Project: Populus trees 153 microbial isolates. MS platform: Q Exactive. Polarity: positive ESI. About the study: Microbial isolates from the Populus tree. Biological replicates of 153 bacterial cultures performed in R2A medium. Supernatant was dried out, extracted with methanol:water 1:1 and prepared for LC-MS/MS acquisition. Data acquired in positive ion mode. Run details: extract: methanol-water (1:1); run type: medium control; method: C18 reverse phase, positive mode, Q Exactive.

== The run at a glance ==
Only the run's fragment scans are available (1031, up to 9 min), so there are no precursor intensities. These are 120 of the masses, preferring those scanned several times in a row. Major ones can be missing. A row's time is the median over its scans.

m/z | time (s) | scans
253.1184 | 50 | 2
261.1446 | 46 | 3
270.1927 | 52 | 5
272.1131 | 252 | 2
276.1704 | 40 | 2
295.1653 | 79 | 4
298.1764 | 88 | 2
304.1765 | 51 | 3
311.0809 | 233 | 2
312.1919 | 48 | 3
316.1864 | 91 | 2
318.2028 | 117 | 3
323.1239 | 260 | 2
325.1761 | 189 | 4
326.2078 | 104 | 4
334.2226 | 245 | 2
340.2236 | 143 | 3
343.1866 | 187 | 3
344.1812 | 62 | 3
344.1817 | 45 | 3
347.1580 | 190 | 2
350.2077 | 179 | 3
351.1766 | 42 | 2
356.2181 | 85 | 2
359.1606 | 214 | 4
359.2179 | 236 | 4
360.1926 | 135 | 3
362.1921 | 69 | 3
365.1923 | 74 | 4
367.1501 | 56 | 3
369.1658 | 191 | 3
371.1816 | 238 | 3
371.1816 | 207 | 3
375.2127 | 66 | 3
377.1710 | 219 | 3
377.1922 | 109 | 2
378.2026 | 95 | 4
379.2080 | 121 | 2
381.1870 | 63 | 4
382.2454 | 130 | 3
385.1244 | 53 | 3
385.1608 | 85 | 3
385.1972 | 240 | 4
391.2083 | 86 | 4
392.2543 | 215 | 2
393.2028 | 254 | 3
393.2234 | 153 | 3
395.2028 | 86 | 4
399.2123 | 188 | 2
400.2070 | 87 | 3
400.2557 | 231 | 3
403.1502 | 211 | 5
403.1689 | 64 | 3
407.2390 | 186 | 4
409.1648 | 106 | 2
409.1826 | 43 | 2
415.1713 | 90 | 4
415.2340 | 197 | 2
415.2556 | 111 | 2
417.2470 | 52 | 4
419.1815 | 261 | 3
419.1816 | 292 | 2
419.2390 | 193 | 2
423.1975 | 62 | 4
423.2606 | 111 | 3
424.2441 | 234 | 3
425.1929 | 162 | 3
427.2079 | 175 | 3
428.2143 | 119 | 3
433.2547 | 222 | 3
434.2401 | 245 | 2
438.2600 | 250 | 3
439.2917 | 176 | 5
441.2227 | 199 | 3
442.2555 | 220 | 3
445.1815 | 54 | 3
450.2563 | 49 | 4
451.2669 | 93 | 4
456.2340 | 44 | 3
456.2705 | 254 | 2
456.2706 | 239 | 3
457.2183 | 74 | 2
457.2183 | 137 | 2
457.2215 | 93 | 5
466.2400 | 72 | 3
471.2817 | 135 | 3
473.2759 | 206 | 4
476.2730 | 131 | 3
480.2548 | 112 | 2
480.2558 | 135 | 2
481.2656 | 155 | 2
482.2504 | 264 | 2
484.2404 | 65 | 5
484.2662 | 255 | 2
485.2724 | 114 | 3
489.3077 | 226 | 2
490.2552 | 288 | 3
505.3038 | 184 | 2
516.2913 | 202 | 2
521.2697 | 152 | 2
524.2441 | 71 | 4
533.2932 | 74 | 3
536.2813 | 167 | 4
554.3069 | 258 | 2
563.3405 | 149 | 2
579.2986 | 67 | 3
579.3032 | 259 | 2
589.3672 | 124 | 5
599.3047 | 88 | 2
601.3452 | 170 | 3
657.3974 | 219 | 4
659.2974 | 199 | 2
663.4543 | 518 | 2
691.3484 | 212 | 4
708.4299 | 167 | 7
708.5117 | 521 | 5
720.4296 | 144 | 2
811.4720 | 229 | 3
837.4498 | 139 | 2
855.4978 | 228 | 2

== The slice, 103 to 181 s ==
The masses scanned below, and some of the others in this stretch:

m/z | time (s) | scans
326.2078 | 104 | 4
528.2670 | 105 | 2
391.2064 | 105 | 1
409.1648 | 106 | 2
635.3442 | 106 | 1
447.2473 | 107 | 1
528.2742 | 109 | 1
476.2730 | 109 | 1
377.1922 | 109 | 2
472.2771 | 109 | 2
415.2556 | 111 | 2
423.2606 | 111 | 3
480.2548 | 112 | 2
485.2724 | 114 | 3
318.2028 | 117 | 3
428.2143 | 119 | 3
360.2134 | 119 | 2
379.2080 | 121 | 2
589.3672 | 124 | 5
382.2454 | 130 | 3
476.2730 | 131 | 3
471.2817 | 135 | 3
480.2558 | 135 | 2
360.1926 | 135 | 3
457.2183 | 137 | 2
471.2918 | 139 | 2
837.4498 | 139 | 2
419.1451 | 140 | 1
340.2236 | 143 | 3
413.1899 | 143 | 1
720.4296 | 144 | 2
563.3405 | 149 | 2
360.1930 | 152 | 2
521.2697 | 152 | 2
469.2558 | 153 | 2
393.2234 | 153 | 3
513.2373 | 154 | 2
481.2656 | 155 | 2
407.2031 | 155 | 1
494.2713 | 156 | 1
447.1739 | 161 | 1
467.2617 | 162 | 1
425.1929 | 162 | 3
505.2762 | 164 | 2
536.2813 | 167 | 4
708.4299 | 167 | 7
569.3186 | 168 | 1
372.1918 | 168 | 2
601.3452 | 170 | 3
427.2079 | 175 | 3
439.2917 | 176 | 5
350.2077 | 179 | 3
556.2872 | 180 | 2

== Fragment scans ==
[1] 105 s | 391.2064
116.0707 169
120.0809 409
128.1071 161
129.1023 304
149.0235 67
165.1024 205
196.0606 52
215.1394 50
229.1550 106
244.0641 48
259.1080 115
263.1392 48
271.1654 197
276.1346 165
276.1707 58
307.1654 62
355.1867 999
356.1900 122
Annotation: Tentative composition C17H31N2O8+. This scan alone may not settle the call.
Peak formulas, by exact mass:
  116.0707 C5H10NO2+
  128.1071 C7H14NO+
  149.0235 C8H5O3+
  165.1024 C9H13N2O+
  196.0606 C9H10NO4+
  215.1394 C10H19N2O3+
  229.1550 C11H21N2O3+
  259.1080 C14H15N2O3+
  263.1392 C14H19N2O3+
  271.1654 C13H23N2O4+
  307.1654 C16H23N2O4+
  355.1867 C17H27N2O6+

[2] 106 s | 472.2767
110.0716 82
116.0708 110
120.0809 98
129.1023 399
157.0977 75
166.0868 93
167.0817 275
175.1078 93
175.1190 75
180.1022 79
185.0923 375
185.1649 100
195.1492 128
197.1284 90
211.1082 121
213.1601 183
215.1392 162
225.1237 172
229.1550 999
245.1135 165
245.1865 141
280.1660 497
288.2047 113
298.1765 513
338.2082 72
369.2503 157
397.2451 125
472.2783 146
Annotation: C21H38N5O7+; most likely C21H37N5O7 as [M+H]+. No structure assigned.
Peak formulas, by exact mass:
  110.0716 C5H8N3+
  116.0708 C5H10NO2+
  157.0977 C7H13N2O2+
  166.0868 C9H12NO2+
  167.0817 C8H11N2O2+
  175.1078 C7H15N2O3+
  175.1190 C6H15N4O2+
  180.1022 C10H14NO2+
  185.0923 C8H13N2O3+
  185.1649 C10H21N2O+
  195.1492 C11H19N2O+
  197.1284 C10H17N2O2+
  211.1082 C10H15N2O3+
  213.1601 C11H21N2O2+
  215.1392 C10H19N2O3+
  225.1237 C11H17N2O3+
  229.1550 C11H21N2O3+
  245.1135 C10H17N2O5+
  245.1865 C12H25N2O3+
  280.1660 C14H22N3O3+
  298.1765 C14H24N3O4+
  338.2082 C17H28N3O4+
  369.2503 C18H33N4O4+
  397.2451 C19H33N4O5+
  472.2783 C21H38N5O7+ (precursor)

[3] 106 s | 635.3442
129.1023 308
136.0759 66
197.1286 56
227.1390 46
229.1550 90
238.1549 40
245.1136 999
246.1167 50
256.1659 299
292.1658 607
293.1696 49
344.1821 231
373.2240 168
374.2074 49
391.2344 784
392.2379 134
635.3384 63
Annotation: By mass alone: 136.0759 C8H10NO+. Tentative formulas, best first: C35H47N4O7+, score 0.12.

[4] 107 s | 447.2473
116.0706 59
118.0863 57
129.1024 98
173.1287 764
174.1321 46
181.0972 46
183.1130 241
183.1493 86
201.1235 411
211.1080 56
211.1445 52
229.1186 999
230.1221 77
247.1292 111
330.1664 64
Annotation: By mass alone: 173.1287 C8H17N2O2+, 118.0863 C5H12NO2+, 116.0706 C5H10NO2+.

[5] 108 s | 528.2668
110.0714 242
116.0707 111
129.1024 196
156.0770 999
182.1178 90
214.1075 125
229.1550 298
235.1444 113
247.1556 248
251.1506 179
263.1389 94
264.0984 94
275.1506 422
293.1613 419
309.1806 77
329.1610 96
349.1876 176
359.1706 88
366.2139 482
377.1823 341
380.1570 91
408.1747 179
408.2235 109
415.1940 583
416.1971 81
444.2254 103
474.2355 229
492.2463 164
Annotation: C23H38N5O9+; most likely C23H37N5O9 as [M+H]+. No structure assigned. This scan alone may not settle the call.
Peak formulas, by exact mass:
  110.0714 C5H8N3+
  116.0707 C5H10NO2+
  156.0770 C6H10N3O2+
  182.1178 C10H16NO2+
  214.1075 C10H16NO4+
  229.1550 C11H21N2O3+
  235.1444 C13H19N2O2+
  247.1556 C13H19N4O+
  251.1506 C12H19N4O2+
  263.1389 C14H19N2O3+
  264.0984 C12H14N3O4+
  275.1506 C14H19N4O2+
  293.1613 C14H21N4O3+
  309.1806 C16H25N2O4+
  329.1610 C16H25O7+
  349.1876 C17H25N4O4+
  359.1706 C17H27O8+
  366.2139 C17H28N5O4+
  380.1570 C16H22N5O6+
  415.1940 C18H29N3O8+•
  444.2254 C22H30N5O5+
  474.2355 C23H32N5O6+
  492.2463 C23H34N5O7+

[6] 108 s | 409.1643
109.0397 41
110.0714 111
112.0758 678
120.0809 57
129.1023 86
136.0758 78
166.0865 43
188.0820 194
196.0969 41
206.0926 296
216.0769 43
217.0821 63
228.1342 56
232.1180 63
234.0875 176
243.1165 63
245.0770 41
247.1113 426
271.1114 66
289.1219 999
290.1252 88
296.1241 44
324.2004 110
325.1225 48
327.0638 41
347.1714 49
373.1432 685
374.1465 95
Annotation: Tentative composition C16H29N2O8S+.
Peak formulas, by exact mass:
  109.0397 C5H5N2O+
  112.0758 C6H10NO+
  136.0758 C8H10NO+
  166.0865 C9H12NO2+
  196.0969 C10H14NO3+
  217.0821 C8H13N2O5+
  232.1180 C10H18NO5+
  243.1165 C11H19N2O2S+
  245.0770 C9H13N2O6+
  247.1113 C10H19N2O3S+
  271.1114 C12H19N2O3S+
  289.1219 C12H21N2O4S+
  325.1225 C15H21N2O4S+
  347.1714 C16H27O8+
  373.1432 C16H25N2O6S+

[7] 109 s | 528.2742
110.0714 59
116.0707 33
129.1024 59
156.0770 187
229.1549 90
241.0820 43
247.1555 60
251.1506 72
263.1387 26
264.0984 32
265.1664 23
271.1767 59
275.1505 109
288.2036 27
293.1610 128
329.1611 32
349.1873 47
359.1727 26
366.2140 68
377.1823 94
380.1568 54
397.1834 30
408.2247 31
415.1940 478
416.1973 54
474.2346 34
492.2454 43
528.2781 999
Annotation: By mass alone: 156.0770 C6H10N3O2+, 116.0707 C5H10NO2+, 110.0714 C5H8N3+.

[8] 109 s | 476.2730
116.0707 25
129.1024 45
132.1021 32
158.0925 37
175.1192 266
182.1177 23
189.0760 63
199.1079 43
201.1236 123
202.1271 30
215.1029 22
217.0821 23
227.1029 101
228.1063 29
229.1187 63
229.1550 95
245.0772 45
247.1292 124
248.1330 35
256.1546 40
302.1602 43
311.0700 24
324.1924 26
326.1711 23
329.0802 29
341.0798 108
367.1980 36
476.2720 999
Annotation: By mass alone: 158.0925 C6H12N3O2+, 132.1021 C6H14NO2+, 116.0707 C5H10NO2+. Tentative formulas, best first: C20H38N5O8+, score 0.09.

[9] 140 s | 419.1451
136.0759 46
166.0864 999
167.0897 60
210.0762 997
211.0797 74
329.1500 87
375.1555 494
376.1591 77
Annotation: Tentative composition C20H23N2O8+.
Peak formulas, by exact mass:
  136.0759 C8H10NO+
  166.0864 C9H12NO2+
  210.0762 C10H12NO4+
  329.1500 C18H21N2O4+
  375.1555 C19H23N2O6+

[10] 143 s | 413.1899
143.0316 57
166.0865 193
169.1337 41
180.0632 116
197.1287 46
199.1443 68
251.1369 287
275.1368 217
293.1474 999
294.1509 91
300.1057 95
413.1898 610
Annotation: C17H30N2NaO8+; most likely C17H30N2O8 as [M+Na]+. No structure assigned.
Peak formulas, by exact mass:
  143.0316 C4H8NaO4+
  166.0865 C9H12NO2+
  169.1337 C9H17N2O+
  180.0632 C7H11NNaO3+
  197.1287 C10H17N2O2+
  199.1443 C10H19N2O2+
  251.1369 C11H20N2NaO3+
  275.1368 C13H20N2NaO3+
  293.1474 C13H22N2NaO4+
  300.1057 C11H19NNaO7+
  413.1898 C17H30N2NaO8+ (precursor)

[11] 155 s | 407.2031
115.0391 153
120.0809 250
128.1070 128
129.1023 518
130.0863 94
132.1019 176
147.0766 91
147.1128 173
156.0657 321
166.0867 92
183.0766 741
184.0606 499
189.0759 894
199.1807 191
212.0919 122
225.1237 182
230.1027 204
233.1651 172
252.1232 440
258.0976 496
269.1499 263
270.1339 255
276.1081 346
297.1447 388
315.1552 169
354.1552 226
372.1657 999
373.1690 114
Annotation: Mass differences fit H2O + NH3 to 372.1657. Tentative formulas, best first: C17H31N2O9+, score 0.52. Assuming C17H31N2O9+: fragment formulas: 372.1657 C17H26NO8+, 354.1552 C17H24NO7+, 315.1552 C14H23N2O6+, 297.1447 C14H21N2O5+, 276.1081 C11H18NO7+, 270.1339 C13H20NO5+, 269.1499 C13H21N2O4+, 258.0976 C11H16NO6+, 233.1651 C14H21N2O+, 230.1027 C10H16NO5+, 225.1237 C11H17N2O3+, 212.0919 C10H14NO4+, 199.1807 C11H23N2O+, 189.0759 C8H13O5+, 184.0606 C8H10NO4+, 183.0766 C8H11N2O3+, 166.0867 C9H12NO2+, 156.0657 C7H10NO3+, 147.1128 C6H15N2O2+, 147.0766 C5H11N2O3+, 132.1019 C6H14NO2+, 130.0863 C6H12NO2+, 128.1070 C7H14NO+, 115.0391 C5H7O3+.

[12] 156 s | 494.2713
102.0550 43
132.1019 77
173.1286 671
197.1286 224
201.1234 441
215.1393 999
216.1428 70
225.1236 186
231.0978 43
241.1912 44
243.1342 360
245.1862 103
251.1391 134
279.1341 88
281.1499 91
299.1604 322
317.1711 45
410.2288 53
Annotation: C21H40N3O10+; most likely C21H39N3O10 as [M+H]+. No structure assigned.
Peak formulas, by exact mass:
  102.0550 C4H8NO2+
  132.1019 C6H14NO2+
  173.1286 C8H17N2O2+
  197.1286 C10H17N2O2+
  201.1234 C9H17N2O3+
  215.1393 C10H19N2O3+
  225.1236 C11H17N2O3+
  231.0978 C9H15N2O5+
  241.1912 C13H25N2O2+
  243.1342 C11H19N2O4+
  245.1862 C12H25N2O3+
  251.1391 C13H19N2O3+
  299.1604 C14H23N2O5+
  317.1711 C14H25N2O6+
  410.2288 C20H32N3O6+

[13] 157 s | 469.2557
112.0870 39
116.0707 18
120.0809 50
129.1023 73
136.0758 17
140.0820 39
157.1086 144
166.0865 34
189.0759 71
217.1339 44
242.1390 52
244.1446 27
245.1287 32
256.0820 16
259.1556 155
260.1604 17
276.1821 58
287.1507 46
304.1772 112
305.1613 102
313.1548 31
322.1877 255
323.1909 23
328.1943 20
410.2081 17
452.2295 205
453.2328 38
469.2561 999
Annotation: [M+H]+ of C24H32N6O4; a weak lead is Arg-Phe-Phe, NC(N)=NCCCC(N)C(=O)NC(Cc1ccccc1)C(=O)NC(Cc1ccccc1)C(=O)O or something close to it.
Peak formulas, by exact mass:
  112.0870 C5H10N3+
  116.0707 C5H10NO2+
  136.0758 C8H10NO+
  140.0820 C6H10N3O+
  157.1086 C6H13N4O+
  166.0865 C9H12NO2+
  217.1339 C13H17N2O+
  242.1390 C12H20NO4+
  244.1446 C14H18N3O+
  245.1287 C14H17N2O2+
  259.1556 C14H19N4O+
  276.1821 C14H22N5O+
  287.1507 C15H19N4O2+
  304.1772 C15H22N5O2+
  305.1613 C15H21N4O3+
  313.1548 C18H21N2O3+
  322.1877 C15H24N5O3+
  410.2081 C23H28N3O4+
  452.2295 C24H30N5O4+
  469.2561 C24H33N6O4+ (precursor)
Ranked candidates for C24H32N6O4 [M+H]+:
  Arg-Phe-Phe, NC(N)=NCCCC(N)C(=O)NC(Cc1ccccc1)C(=O)NC(Cc1ccccc1)C(=O)O (0.39)
  Phe-Arg-Phe, NC(N)=NCCCC(NC(=O)C(N)Cc1ccccc1)C(=O)NC(Cc1ccccc1)C(=O)O (0.05)
  none of these (0.56)

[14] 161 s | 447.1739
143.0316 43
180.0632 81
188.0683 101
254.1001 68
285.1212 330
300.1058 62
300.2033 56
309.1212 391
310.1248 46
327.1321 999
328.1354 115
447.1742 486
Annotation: C20H28N2NaO8+; most likely C20H28N2O8 as [M+Na]+. No structure assigned. Likely class: Carboxylic acids and derivatives.
Peak formulas, by exact mass:
  143.0316 C4H8NaO4+
  180.0632 C7H11NNaO3+
  188.0683 C9H11NNaO2+
  254.1001 C10H17NNaO5+
  285.1212 C14H18N2NaO3+
  300.1058 C11H19NNaO7+
  309.1212 C16H18N2NaO3+
  327.1321 C16H20N2NaO4+
  447.1742 C20H28N2NaO8+ (precursor)

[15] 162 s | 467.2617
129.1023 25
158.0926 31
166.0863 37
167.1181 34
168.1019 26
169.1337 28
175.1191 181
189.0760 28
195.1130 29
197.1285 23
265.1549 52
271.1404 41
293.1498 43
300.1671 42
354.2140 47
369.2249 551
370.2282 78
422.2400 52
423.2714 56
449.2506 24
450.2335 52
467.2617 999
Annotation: Tentative composition C21H35N6O6+.
Peak formulas, by exact mass:
  158.0926 C6H12N3O2+
  166.0863 C9H12NO2+
  167.1181 C9H15N2O+
  168.1019 C9H14NO2+
  169.1337 C9H17N2O+
  175.1191 C6H15N4O2+
  189.0760 C8H13O5+
  195.1130 C10H15N2O2+
  197.1285 C10H17N2O2+
  265.1549 C14H21N2O3+
  271.1404 C11H19N4O4+
  293.1498 C15H21N2O4+
  300.1671 C12H22N5O4+
  354.2140 C16H28N5O4+
  369.2249 C16H29N6O4+
  422.2400 C20H32N5O5+
  423.2714 C20H35N6O4+
  449.2506 C21H33N6O5+
  450.2335 C21H32N5O6+
  467.2617 C21H35N6O6+ (precursor)

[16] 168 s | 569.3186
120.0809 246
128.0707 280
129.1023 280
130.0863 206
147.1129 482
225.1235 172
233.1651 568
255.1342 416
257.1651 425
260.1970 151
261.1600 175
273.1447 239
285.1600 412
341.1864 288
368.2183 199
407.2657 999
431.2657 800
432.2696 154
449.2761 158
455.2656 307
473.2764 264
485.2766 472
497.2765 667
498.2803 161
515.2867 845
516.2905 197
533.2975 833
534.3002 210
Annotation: C27H45N4O9+; most likely C27H44N4O9 as [M+H]+. No structure assigned.
Peak formulas, by exact mass:
  128.0707 C6H10NO2+
  130.0863 C6H12NO2+
  147.1129 C6H15N2O2+
  225.1235 C11H17N2O3+
  233.1651 C14H21N2O+
  255.1342 C12H19N2O4+
  257.1651 C16H21N2O+
  260.1970 C12H26N3O3+
  261.1600 C15H21N2O2+
  273.1447 C12H21N2O5+
  285.1600 C17H21N2O2+
  368.2183 C18H30N3O5+
  407.2657 C21H35N4O4+
  515.2867 C27H39N4O6+
  533.2975 C27H41N4O7+

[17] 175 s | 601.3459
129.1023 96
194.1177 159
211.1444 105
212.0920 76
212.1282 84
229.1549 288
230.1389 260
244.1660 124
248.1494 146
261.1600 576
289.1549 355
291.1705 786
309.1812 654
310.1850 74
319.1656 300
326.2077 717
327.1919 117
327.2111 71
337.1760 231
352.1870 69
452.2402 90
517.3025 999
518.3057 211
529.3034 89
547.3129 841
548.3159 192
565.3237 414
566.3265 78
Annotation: C28H49N4O10+; most likely C28H48N4O10 as [M+H]+. No structure assigned.
Peak formulas, by exact mass:
  194.1177 C11H16NO2+
  211.1444 C11H19N2O2+
  212.0920 C10H14NO4+
  212.1282 C11H18NO3+
  229.1549 C11H21N2O3+
  230.1389 C11H20NO4+
  244.1660 C11H22N3O3+
  248.1494 C11H22NO5+
  261.1600 C15H21N2O2+
  289.1549 C16H21N2O3+
  291.1705 C16H23N2O3+
  309.1812 C16H25N2O4+
  319.1656 C17H23N2O4+
  326.2077 C16H28N3O4+
  327.1919 C16H27N2O5+
  337.1760 C17H25N2O5+
  352.1870 C17H26N3O5+
  452.2402 C22H34N3O7+
  529.3034 C28H41N4O6+
  547.3129 C28H43N4O7+
  565.3237 C28H45N4O8+

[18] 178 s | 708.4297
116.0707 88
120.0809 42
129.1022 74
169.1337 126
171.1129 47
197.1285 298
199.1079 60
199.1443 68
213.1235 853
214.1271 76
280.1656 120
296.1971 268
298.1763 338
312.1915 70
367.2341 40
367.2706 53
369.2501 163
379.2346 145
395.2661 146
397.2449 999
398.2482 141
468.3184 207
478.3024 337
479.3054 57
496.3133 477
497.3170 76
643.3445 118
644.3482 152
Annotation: [M+H]+ of C34H57N7O9; probably CC(C)C(NC(=O)C(NC(=O)C1CCCN1C(=O)C(N)C(C)O)C(C)C)C(=O)NC(C(=O)N1CCCC1C(=O)N1CCCC1C(=O)O)C(C)C or a near isomer. Likely class: Polypeptides.
Peak formulas, by exact mass:
  116.0707 C5H10NO2+
  169.1337 C9H17N2O+
  171.1129 C8H15N2O2+
  197.1285 C10H17N2O2+
  199.1079 C9H15N2O3+
  199.1443 C10H19N2O2+
  213.1235 C10H17N2O3+
  280.1656 C14H22N3O3+
  296.1971 C15H26N3O3+
  298.1763 C14H24N3O4+
  312.1915 C15H26N3O4+
  379.2346 C19H31N4O4+
  395.2661 C20H35N4O4+
  496.3133 C24H42N5O6+

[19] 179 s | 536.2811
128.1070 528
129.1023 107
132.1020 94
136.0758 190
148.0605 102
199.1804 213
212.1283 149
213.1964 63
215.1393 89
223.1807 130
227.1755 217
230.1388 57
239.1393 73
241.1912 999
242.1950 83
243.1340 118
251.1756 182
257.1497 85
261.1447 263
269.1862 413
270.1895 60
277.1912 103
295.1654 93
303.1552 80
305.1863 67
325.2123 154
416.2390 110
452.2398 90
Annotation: By mass alone: 136.0758 C8H10NO+, 132.1020 C6H14NO2+, 128.1070 C7H14NO+. Tentative formulas, best first: C23H42N3O11+, score 0.18.

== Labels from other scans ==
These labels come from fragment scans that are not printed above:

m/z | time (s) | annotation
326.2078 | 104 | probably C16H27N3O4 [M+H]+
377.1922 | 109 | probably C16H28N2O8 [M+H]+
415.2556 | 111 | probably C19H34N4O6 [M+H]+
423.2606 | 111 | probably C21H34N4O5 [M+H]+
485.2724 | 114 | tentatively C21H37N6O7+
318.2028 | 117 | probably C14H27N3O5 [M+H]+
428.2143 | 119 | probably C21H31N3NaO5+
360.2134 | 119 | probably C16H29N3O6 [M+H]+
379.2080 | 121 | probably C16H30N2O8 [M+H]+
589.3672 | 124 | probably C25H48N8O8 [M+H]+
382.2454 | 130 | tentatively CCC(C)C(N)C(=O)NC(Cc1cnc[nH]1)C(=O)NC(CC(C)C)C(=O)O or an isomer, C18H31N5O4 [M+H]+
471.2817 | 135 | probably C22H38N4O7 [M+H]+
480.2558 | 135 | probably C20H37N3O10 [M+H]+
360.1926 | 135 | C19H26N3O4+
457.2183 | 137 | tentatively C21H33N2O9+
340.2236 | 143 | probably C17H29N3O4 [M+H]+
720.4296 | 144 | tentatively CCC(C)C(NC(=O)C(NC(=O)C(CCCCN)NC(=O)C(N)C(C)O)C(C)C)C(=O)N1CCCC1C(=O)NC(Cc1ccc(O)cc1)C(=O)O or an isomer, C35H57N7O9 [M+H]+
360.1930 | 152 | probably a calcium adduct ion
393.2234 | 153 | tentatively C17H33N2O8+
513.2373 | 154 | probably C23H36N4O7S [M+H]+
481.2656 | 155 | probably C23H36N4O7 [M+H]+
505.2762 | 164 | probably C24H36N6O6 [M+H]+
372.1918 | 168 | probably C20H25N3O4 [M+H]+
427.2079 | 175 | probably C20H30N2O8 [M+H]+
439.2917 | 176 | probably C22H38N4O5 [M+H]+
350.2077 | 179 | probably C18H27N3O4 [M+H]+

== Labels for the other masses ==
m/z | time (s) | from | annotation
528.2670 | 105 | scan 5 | probably C23H37N5O9 [M+H]+
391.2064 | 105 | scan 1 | tentatively C17H31N2O8+
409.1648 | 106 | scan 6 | tentatively C16H29N2O8S+
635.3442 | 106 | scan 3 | not assigned
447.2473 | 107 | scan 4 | not assigned
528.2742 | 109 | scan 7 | not assigned
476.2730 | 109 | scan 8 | not assigned
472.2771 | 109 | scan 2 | probably C21H37N5O7 [M+H]+
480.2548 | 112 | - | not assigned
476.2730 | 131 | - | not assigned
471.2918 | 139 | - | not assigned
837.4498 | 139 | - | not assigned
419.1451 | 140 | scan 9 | tentatively C20H23N2O8+
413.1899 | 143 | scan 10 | probably C17H30N2O8 [M+Na]+
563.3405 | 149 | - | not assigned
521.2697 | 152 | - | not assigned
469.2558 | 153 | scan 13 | tentatively Arg-Phe-Phe or an isomer, C24H32N6O4 [M+H]+
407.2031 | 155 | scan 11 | not assigned
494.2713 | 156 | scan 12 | probably C21H39N3O10 [M+H]+
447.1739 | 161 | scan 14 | probably C20H28N2O8 [M+Na]+
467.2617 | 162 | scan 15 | tentatively C21H35N6O6+
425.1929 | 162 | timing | probably [M+H]+ of the molecule that gives 447.1739 (C20H28N2O8)
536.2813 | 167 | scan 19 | not assigned
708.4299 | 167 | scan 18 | likely CC(C)C(NC(=O)C(NC(=O)C1CCCN1C(=O)C(N)C(C)O)C(C)C)C(=O)NC(C(=O)N1CCCC1C(=O)N1CCCC1C(=O)O)C(C)C or an isomer, C34H57N7O9 [M+H]+
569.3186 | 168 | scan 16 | probably C27H44N4O9 [M+H]+
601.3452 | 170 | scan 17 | probably C28H48N4O10 [M+H]+
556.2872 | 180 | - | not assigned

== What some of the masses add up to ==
- At 161 s, 2 masses probably come from one molecule, C20H28N2O8: 447.1739 [M+Na]+ and 425.1929 [M+H]+.